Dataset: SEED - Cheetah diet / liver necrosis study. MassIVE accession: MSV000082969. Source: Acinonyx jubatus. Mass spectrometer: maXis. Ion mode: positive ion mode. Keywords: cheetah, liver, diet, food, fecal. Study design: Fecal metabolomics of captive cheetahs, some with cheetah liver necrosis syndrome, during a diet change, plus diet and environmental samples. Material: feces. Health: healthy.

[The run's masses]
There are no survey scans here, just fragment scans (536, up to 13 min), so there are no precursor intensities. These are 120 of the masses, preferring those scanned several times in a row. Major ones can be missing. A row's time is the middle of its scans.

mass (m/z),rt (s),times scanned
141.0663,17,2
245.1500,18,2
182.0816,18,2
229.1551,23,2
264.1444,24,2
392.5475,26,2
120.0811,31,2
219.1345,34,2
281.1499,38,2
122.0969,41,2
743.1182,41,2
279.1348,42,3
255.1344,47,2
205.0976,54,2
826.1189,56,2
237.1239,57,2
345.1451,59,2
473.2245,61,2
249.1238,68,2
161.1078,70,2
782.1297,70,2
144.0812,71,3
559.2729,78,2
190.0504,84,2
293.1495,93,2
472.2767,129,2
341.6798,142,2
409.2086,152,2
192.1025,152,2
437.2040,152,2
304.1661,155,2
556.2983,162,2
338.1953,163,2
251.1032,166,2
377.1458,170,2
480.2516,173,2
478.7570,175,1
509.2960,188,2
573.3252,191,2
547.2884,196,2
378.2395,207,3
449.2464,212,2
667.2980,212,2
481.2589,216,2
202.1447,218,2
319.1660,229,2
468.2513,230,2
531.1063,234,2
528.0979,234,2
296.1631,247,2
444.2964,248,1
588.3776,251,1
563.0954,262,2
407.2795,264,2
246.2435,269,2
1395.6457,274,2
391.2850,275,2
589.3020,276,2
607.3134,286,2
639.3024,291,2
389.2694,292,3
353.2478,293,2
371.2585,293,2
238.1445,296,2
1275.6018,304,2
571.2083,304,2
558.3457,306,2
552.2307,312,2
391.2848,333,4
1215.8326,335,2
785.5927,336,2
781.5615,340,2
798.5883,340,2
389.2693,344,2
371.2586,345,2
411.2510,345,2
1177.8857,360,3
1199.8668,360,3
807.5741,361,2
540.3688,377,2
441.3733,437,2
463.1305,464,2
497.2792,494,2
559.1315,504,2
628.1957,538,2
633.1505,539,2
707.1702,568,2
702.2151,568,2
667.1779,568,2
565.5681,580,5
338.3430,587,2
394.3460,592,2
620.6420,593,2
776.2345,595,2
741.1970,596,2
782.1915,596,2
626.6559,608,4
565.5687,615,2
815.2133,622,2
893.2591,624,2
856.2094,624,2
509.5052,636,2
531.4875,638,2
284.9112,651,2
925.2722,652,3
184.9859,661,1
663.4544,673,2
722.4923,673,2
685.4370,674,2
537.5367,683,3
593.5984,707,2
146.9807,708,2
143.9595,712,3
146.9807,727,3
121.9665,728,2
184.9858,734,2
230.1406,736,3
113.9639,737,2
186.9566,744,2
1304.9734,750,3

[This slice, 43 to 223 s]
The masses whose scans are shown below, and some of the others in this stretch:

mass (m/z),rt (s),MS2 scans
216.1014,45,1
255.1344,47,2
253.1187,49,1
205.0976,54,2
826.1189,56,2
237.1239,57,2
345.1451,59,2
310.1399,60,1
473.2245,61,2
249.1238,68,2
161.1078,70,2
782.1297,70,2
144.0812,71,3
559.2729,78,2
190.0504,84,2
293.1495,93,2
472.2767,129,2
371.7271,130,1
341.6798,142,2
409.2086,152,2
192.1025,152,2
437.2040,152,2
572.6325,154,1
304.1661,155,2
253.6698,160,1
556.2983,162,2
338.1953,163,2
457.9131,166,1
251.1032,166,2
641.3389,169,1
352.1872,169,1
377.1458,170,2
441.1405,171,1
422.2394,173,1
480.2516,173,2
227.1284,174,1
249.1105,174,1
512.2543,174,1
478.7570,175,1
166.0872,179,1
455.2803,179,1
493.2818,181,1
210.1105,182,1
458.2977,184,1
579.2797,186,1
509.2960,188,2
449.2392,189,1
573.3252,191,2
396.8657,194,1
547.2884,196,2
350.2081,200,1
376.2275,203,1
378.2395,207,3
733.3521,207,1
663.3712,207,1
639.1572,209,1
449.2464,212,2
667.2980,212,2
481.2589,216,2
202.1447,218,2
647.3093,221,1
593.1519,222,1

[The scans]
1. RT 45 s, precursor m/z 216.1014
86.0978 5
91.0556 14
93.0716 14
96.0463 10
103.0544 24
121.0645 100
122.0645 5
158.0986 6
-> Small ions: 103.0544 C8H7+. Tentative formulas, best first: C13H14NO2+ 0.43.

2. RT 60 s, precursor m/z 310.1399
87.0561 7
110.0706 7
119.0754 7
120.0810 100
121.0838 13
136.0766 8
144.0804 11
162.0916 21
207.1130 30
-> [M+H]+ of C14H19N3O5; probably Ser-Phe-Gly, NC(CO)C(=O)NC(Cc1ccccc1)C(=O)NCC(=O)O or a near isomer. Confidence 0.74. Likely class: Polypeptides.
Fragment ions:
87.0561 C3H7N2O+
120.0810 C8H10N+ loss of C6H10N2O5
136.0766 C8H10NO+ loss of C6H10N2O4
144.0804 C10H10N+ loss of C4H10N2O5
162.0916 C10H12NO+ loss of C4H8N2O4
207.1130 C11H15N2O2+ loss of C3H5NO3

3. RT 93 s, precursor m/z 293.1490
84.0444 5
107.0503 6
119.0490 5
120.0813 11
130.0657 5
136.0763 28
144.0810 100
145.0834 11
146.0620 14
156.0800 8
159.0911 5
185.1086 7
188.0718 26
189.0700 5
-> Best ion formula, uncertain: C15H21N2O4+. Confidence 0.66.
Fragment ions:
84.0444 C4H6NO+
107.0503 C7H7O+ loss of C8H14N2O3
119.0490 C8H7O+ loss of C7H14N2O3
120.0813 C8H10N+ loss of C7H11NO4
130.0657 C9H8N+ loss of C6H13NO4
136.0763 C8H10NO+ loss of C7H11NO3
144.0810 C10H10N+ loss of C5H11NO4
185.1086 C12H13N2+ loss of C3H8O4
188.0718 C11H10NO2+ loss of C4H11NO2
Ranked candidates for C15H20N2O4 [M+H]+:
NCCc1cn(C2OC(CO)C(O)C2O)c2ccccc12 (in silico) 15%
not listed 85%

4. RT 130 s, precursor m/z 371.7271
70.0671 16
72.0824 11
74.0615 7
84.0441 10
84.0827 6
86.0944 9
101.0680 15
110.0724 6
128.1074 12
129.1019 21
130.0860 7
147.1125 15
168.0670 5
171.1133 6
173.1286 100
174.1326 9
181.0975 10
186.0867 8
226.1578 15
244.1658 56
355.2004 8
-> Small ions: 168.0670 C8H10NO3+, 147.1125 C6H15N2O2+, 84.0441 C4H6NO+.

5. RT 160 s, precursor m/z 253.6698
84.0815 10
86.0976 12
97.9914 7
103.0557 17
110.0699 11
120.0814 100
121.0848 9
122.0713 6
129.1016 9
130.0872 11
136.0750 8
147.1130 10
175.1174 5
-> No confident match or formula.

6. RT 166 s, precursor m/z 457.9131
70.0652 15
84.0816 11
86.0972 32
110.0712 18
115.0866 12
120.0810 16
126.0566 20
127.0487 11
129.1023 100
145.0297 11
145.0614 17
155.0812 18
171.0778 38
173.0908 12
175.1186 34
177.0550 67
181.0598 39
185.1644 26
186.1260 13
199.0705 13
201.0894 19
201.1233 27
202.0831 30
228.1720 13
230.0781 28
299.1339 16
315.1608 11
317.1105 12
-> Small ions: 145.0614 C5H9N2O3+, 120.0810 C8H10N+, 115.0866 C5H11N2O+, 110.0712 C5H8N3+, 86.0972 C5H12N+, 84.0816 C5H10N+, 70.0652 C4H8N+.

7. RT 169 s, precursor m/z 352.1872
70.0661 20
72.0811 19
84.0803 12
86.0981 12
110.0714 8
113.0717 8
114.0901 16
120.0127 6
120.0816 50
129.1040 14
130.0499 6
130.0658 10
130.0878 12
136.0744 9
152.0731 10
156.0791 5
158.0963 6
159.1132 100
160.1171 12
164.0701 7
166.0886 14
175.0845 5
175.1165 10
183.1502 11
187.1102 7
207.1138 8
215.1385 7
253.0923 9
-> Tentatively Val-Ser-Phe, CC(C)C(N)C(=O)NC(CO)C(=O)NC(Cc1ccccc1)C(=O)O or a related isomer (C17H25N3O5, [M+H]+). Confidence 0.52.
Fragment ions:
70.0661 C4H8N+
72.0811 C4H10N+
84.0803 C5H10N+
110.0714 C5H8N3+
113.0717 C5H9N2O+
120.0816 C8H10N+
130.0499 C5H8NO3+
130.0658 C9H8N+
158.0963 C11H12N+ loss of C6H14N2O5
159.1132 C7H15N2O2+ loss of C10H11NO3
183.1502 C10H19N2O+ loss of C7H7NO4
207.1138 C11H15N2O2+ loss of C6H11NO3
215.1385 C10H19N2O3+ loss of C7H7NO2

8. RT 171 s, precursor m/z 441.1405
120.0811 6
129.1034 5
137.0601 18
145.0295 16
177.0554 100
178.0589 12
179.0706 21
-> Best ion formula, uncertain: C20H25O11+. Confidence 0.70.
Fragment ions:
137.0601 C8H9O2+
145.0295 C9H5O2+
177.0554 C10H9O3+
179.0706 C10H11O3+
Ranked candidates for C20H26O12 [M+H-H2O]+:
COc1cc(C=CC(=O)OC2C(OCC3OC(O)C(O)C3O)OC(CO)C2O)ccc1O 7%
COc1cc(C=CC(=O)OC2C(OCC(O)C(O)C(O)C=O)OC(CO)C2O)ccc1O 5%
COc1cc(C=CC(=O)OCC2OC(OC3C(O)COC(O)C3O)C(O)C2O)ccc1O 4%
COc1cc(C=CC(=O)OCC2OC(O)C(OC3OCC(O)C(O)C3O)C2O)ccc1O 4%
2'-(E)-Feruloyl-3-(arabinosylxylose), COc1cc(C=CC(=O)OC2C(OC3C(O)COC(O)C3O)OC(CO)C2O)ccc1O 3%
not listed 77%

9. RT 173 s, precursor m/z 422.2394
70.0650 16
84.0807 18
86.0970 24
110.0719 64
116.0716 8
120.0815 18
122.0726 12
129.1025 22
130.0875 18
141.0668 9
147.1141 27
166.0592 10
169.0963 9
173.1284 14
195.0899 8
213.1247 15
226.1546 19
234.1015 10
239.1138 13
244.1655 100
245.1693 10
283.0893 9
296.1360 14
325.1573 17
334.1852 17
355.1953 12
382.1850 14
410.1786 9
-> Best ion formula, uncertain: C20H32N5O5+. Another ion of the same compound would help confirm this. Confidence 0.51.
Fragment ions:
70.0650 C4H8N+
84.0807 C5H10N+
86.0970 C5H12N+
110.0719 C5H8N3+
116.0716 C5H10NO2+
120.0815 C8H10N+
122.0726 C6H8N3+
129.1025 C6H13N2O+
130.0875 C6H12NO2+
141.0668 C6H9N2O2+
147.1141 C6H15N2O2+
173.1284 C8H17N2O2+
213.1247 C10H17N2O3+
226.1546 C11H20N3O2+ loss of C9H12N2O3
239.1138 C10H15N4O3+ loss of C10H17NO2
244.1655 C11H22N3O3+ loss of C9H10N2O2
296.1360 C12H18N5O4+ loss of C8H14O
325.1573 C19H21N2O3+

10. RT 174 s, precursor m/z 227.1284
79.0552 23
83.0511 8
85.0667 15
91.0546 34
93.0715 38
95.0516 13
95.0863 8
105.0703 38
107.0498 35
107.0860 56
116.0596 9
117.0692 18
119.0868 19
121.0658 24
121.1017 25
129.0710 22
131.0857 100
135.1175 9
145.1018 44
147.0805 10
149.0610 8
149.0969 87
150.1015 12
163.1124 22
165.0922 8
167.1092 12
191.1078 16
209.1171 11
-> Putatively 12-hydroxyjasmonic acid (C12H18O4, [M+H]+): O=C(O)CC1CCC(=O)C1CC=CCCO. (Lipids and lipid-like molecules > Fatty Acyls).
Fragment ions:
79.0552 C6H7+ loss of C6H12O4
91.0546 C7H7+ loss of C5H12O4
105.0703 C8H9+ loss of C4H10O4
107.0498 C7H7O+ loss of C5H12O3
107.0860 C8H11+ loss of C4H8O4
119.0868 C9H11+ loss of C3H8O4
121.0658 C8H9O+ loss of C4H10O3
121.1017 C9H13+ loss of C3H6O4
129.0710 C10H9+
131.0857 C10H11+
135.1175 C10H15+ loss of C2H4O4
145.1018 C11H13+
147.0805 C10H11O+
149.0610 C9H9O2+
149.0969 C10H13O+ loss of C2H6O3
163.1124 C11H15O+ loss of CH2O2 + H2O
165.0922 C10H13O2+ loss of C2H6O2
191.1078 C12H15O2+ loss of 2 H2O
209.1171 C12H17O3+ loss of H2O

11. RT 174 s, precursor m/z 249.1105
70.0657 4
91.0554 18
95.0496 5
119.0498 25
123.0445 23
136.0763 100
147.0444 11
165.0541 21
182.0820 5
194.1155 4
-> Appears at about the same time as scan 10, and the two masses fit one molecule, C12H18O4, as [M+H]+ there and [M+Na]+ here. The ion is then C12H18NaO4+.

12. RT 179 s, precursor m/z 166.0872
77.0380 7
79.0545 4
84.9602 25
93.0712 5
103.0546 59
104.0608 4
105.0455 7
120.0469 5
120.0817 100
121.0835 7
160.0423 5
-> [M+H]+ of C9H11NO2; probably Phenylalanine, NC(Cc1ccccc1)C(=O)O or a near isomer. Confidence 0.72. Likely class: Carboxylic acids and derivatives.
Fragment ions:
77.0380 C6H5+ loss of C3H7NO2
79.0545 C6H7+ loss of C3H5NO2
103.0546 C8H7+ loss of CH5NO2
120.0817 C8H10N+ loss of CH2O2
Ranked candidates for C9H11NO2 [M+H]+:
Phenylalanine, NC(Cc1ccccc1)C(=O)O 46%
not listed 54%

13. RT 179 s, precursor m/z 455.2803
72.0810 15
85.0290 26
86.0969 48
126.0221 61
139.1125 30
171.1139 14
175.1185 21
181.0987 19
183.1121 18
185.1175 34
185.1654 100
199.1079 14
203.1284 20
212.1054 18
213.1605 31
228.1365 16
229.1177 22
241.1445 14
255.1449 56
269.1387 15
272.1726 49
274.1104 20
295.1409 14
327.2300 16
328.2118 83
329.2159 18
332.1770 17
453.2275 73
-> Small ions: 139.1125 C9H15O+, 86.0969 C5H12N+, 85.0290 C4H5O2+, 72.0810 C4H10N+.

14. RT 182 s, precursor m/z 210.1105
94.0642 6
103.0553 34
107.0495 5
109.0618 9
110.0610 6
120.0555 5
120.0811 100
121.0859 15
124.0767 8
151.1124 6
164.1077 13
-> Likely formula C9H17NO3 ([M+Na]+, ion C9H17NNaO3+). Another ion of the same compound would help confirm this. Confidence 0.75.
Fragment ions:
103.0553 C8H7+
107.0495 C7H7O+
109.0618 C5H10NaO+ loss of C4H7NO2
110.0610 C6H8NO+
120.0811 C8H10N+
124.0767 C7H10NO+

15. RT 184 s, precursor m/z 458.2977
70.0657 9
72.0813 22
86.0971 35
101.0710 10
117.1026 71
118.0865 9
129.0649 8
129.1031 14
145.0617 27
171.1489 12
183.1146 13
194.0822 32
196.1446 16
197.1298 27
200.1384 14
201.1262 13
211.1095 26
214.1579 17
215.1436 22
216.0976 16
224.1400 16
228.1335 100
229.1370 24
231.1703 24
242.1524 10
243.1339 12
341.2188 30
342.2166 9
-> Likely formula C21H39N5O6 ([M+H]+, ion C21H40N5O6+). Confidence 0.96.
Fragment ions:
70.0657 C4H8N+
72.0813 C4H10N+
86.0971 C5H12N+
101.0710 C4H9N2O+
117.1026 C5H13N2O+
118.0865 C5H12NO2+
129.1031 C6H13N2O+
145.0617 C5H9N2O3+
171.1489 C9H19N2O+
194.0822 C10H12NO3+
196.1446 C10H18N3O+
197.1298 C10H17N2O2+
201.1262 C12H15N3+•
211.1095 C10H15N2O3+
215.1436 C15H19O+
216.0976 C8H14N3O4+
224.1400 C11H18N3O2+
231.1703 C11H23N2O3+
243.1339 C11H19N2O4+
341.2188 C16H29N4O4+ loss of C5H11NO2
Ranked candidates for C21H39N5O6 [M+H]+:
CC(C)CC(NC(=O)C(CCC(N)=O)NC(=O)C(N)C(C)C)C(=O)NC(C(=O)O)C(C)C (in silico) 11%
CCC(C)C(NC(=O)C(CCC(N)=O)NC(=O)C(N)C(C)C)C(=O)NC(C(=O)O)C(C)C (in silico) 3%
not listed 86%

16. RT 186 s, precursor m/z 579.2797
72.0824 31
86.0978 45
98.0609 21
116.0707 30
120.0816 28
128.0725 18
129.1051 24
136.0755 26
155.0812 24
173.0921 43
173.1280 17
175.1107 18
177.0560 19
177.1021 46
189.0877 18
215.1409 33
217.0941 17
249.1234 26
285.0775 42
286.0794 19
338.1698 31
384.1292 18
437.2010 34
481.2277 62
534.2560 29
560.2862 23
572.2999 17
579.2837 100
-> Small ions: 173.0921 C7H13N2O3+, 120.0816 C8H10N+, 116.0707 C5H10NO2+, 98.0609 C5H8NO+.

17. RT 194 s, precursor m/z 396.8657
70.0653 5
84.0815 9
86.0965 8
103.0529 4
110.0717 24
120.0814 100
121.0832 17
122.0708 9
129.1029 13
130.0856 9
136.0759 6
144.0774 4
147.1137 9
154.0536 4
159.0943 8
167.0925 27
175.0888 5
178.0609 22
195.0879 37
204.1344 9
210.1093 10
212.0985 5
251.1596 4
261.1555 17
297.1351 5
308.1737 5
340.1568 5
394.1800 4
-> Small ions: 129.1029 C6H13N2O+, 122.0708 C6H8N3+, 120.0814 C8H10N+, 86.0965 C5H12N+, 84.0815 C5H10N+.

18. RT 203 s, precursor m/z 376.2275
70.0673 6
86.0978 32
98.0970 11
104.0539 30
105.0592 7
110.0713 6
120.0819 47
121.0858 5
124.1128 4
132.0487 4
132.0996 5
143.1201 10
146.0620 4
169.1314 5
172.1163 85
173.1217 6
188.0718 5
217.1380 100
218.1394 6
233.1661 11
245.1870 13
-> Best ion formula, uncertain: C17H34N3O4S+. Confidence 0.51.
Fragment ions:
98.0970 C6H12N+
104.0539 C4H10NS+
110.0713 C5H8N3+
120.0819 C8H10N+
124.1128 C8H14N+
132.0487 C5H10NOS+
172.1163 C9H18NS+
188.0718 C11H10NO2+
217.1380 C10H21N2OS+ loss of C7H13NO3
233.1661 C14H21N2O+
245.1870 C12H25N2O3+ loss of C5H9NOS
Ranked candidates for C17H33N3O4S [M+H]+:
Met-Leu-Leu, CSCCC(N)C(=O)NC(CC(C)C)C(=O)NC(CC(C)C)C(=O)O 8%
Met-Ile-Leu, CCC(C)C(NC(=O)C(N)CCSC)C(=O)NC(CC(C)C)C(=O)O 6%
not listed 86%

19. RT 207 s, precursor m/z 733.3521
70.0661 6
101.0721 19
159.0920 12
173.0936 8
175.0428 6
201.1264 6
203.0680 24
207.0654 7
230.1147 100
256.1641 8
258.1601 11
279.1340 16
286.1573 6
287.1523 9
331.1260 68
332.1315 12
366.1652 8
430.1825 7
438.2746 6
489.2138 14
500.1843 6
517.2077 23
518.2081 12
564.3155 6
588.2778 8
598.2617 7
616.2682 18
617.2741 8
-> Small ions: 159.0920 C10H11N2+, 101.0721 C4H9N2O+, 70.0661 C4H8N+.

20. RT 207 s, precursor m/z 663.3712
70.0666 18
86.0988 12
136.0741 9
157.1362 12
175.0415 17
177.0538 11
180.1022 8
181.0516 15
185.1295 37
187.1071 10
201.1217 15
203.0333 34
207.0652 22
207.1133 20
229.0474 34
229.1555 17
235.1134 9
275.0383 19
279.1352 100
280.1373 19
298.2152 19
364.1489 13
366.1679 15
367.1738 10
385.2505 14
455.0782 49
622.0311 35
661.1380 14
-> Likely formula C32H50N6O9 ([M+H]+, ion C32H51N6O9+). A better scan would help confirm this. Confidence 0.77.
Fragment ions:
177.0538 C8H7N3O2+•
180.1022 C10H14NO2+
185.1295 C9H17N2O2+
203.0333 C9H5N3O3+•
207.0652 C11H11O4+
207.1133 C11H15N2O2+
229.1555 C11H21N2O3+
235.1134 C17H15O+
275.0383 C6H7N6O7+
366.1679 C17H24N3O6+
385.2505 C23H33N2O3+

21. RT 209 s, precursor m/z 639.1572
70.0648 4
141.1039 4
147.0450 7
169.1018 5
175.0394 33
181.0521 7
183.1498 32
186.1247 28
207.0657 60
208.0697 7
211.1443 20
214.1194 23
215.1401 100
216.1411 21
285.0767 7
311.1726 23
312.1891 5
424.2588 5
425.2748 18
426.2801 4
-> The ion is C28H31O17+. A better scan would help confirm this. Some main peaks are unassigned, so the spectrum may be mixed.

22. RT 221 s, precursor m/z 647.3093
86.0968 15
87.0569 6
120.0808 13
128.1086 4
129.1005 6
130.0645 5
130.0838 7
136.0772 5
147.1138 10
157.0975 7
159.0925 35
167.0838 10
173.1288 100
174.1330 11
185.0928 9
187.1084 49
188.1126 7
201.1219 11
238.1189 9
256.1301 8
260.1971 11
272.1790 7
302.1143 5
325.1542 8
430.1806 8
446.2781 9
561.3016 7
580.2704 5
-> Small ions: 159.0925 C10H11N2+, 120.0808 C8H10N+, 86.0968 C5H12N+.

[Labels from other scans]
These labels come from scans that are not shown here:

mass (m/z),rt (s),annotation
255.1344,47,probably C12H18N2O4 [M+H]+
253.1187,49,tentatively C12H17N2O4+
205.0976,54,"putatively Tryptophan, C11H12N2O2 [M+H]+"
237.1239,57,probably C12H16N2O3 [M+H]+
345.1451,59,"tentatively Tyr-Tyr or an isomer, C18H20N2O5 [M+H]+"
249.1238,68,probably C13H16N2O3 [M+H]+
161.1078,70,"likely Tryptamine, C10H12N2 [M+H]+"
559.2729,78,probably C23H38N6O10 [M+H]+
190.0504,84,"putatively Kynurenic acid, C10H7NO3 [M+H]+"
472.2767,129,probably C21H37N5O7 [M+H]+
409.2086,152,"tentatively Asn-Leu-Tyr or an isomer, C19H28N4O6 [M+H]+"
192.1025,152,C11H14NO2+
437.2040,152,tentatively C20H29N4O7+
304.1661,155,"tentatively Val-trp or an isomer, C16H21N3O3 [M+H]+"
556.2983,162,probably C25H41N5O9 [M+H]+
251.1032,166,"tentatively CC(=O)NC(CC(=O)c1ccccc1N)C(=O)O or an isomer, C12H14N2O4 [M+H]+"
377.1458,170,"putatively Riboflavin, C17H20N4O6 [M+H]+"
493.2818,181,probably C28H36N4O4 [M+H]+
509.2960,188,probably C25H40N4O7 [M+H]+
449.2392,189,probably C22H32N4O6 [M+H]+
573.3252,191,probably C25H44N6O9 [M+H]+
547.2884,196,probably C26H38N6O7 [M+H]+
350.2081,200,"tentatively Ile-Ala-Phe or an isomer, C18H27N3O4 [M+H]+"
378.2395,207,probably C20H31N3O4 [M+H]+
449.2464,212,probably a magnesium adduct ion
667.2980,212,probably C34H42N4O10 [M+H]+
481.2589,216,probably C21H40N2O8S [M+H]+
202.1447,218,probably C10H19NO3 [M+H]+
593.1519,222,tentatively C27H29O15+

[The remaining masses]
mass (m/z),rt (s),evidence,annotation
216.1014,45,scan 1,unknown
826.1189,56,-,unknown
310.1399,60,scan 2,"likely Ser-Phe-Gly or an isomer, C14H19N3O5 [M+H]+"
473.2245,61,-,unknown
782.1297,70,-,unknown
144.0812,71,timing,probably [M+H-NH3]+ of the molecule that gives 161.1078 (likely Tryptamine)
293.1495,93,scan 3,tentatively C15H21N2O4+
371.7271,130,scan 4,unknown
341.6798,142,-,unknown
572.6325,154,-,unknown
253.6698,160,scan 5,unknown
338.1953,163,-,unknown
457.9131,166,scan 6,unknown
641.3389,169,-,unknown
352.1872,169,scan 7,"tentatively Val-Ser-Phe or an isomer, C17H25N3O5 [M+H]+"
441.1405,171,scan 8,tentatively C20H25O11+
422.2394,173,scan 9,tentatively C20H32N5O5+
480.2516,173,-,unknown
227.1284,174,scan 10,"putatively 12-hydroxyjasmonic acid, C12H18O4 [M+H]+"
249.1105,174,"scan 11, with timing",probably [M+Na]+ of the molecule that gives 227.1284 (putatively 12-hydroxyjasmonic acid)
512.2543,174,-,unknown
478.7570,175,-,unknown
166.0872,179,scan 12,"likely Phenylalanine or an isomer, C9H11NO2 [M+H]+"
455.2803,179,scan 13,unknown
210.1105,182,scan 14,probably C9H17NO3 [M+Na]+
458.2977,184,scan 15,probably C21H39N5O6 [M+H]+
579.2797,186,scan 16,unknown
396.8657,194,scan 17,unknown
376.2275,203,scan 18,tentatively C17H34N3O4S+
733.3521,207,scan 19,unknown
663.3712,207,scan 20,probably C32H50N6O9 [M+H]+
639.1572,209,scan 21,probably C28H31O17+ (the spectrum may be mixed)
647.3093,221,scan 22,unknown

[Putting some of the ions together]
- At 70 s, 2 masses probably come from one molecule, likely Tryptamine (C10H12N2): 161.1078 [M+H]+ and 144.0812 [M+H-NH3]+.
- At 174 s, 2 masses probably come from one molecule, putatively 12-hydroxyjasmonic acid (C12H18O4): 227.1284 [M+H]+ and 249.1105 [M+Na]+.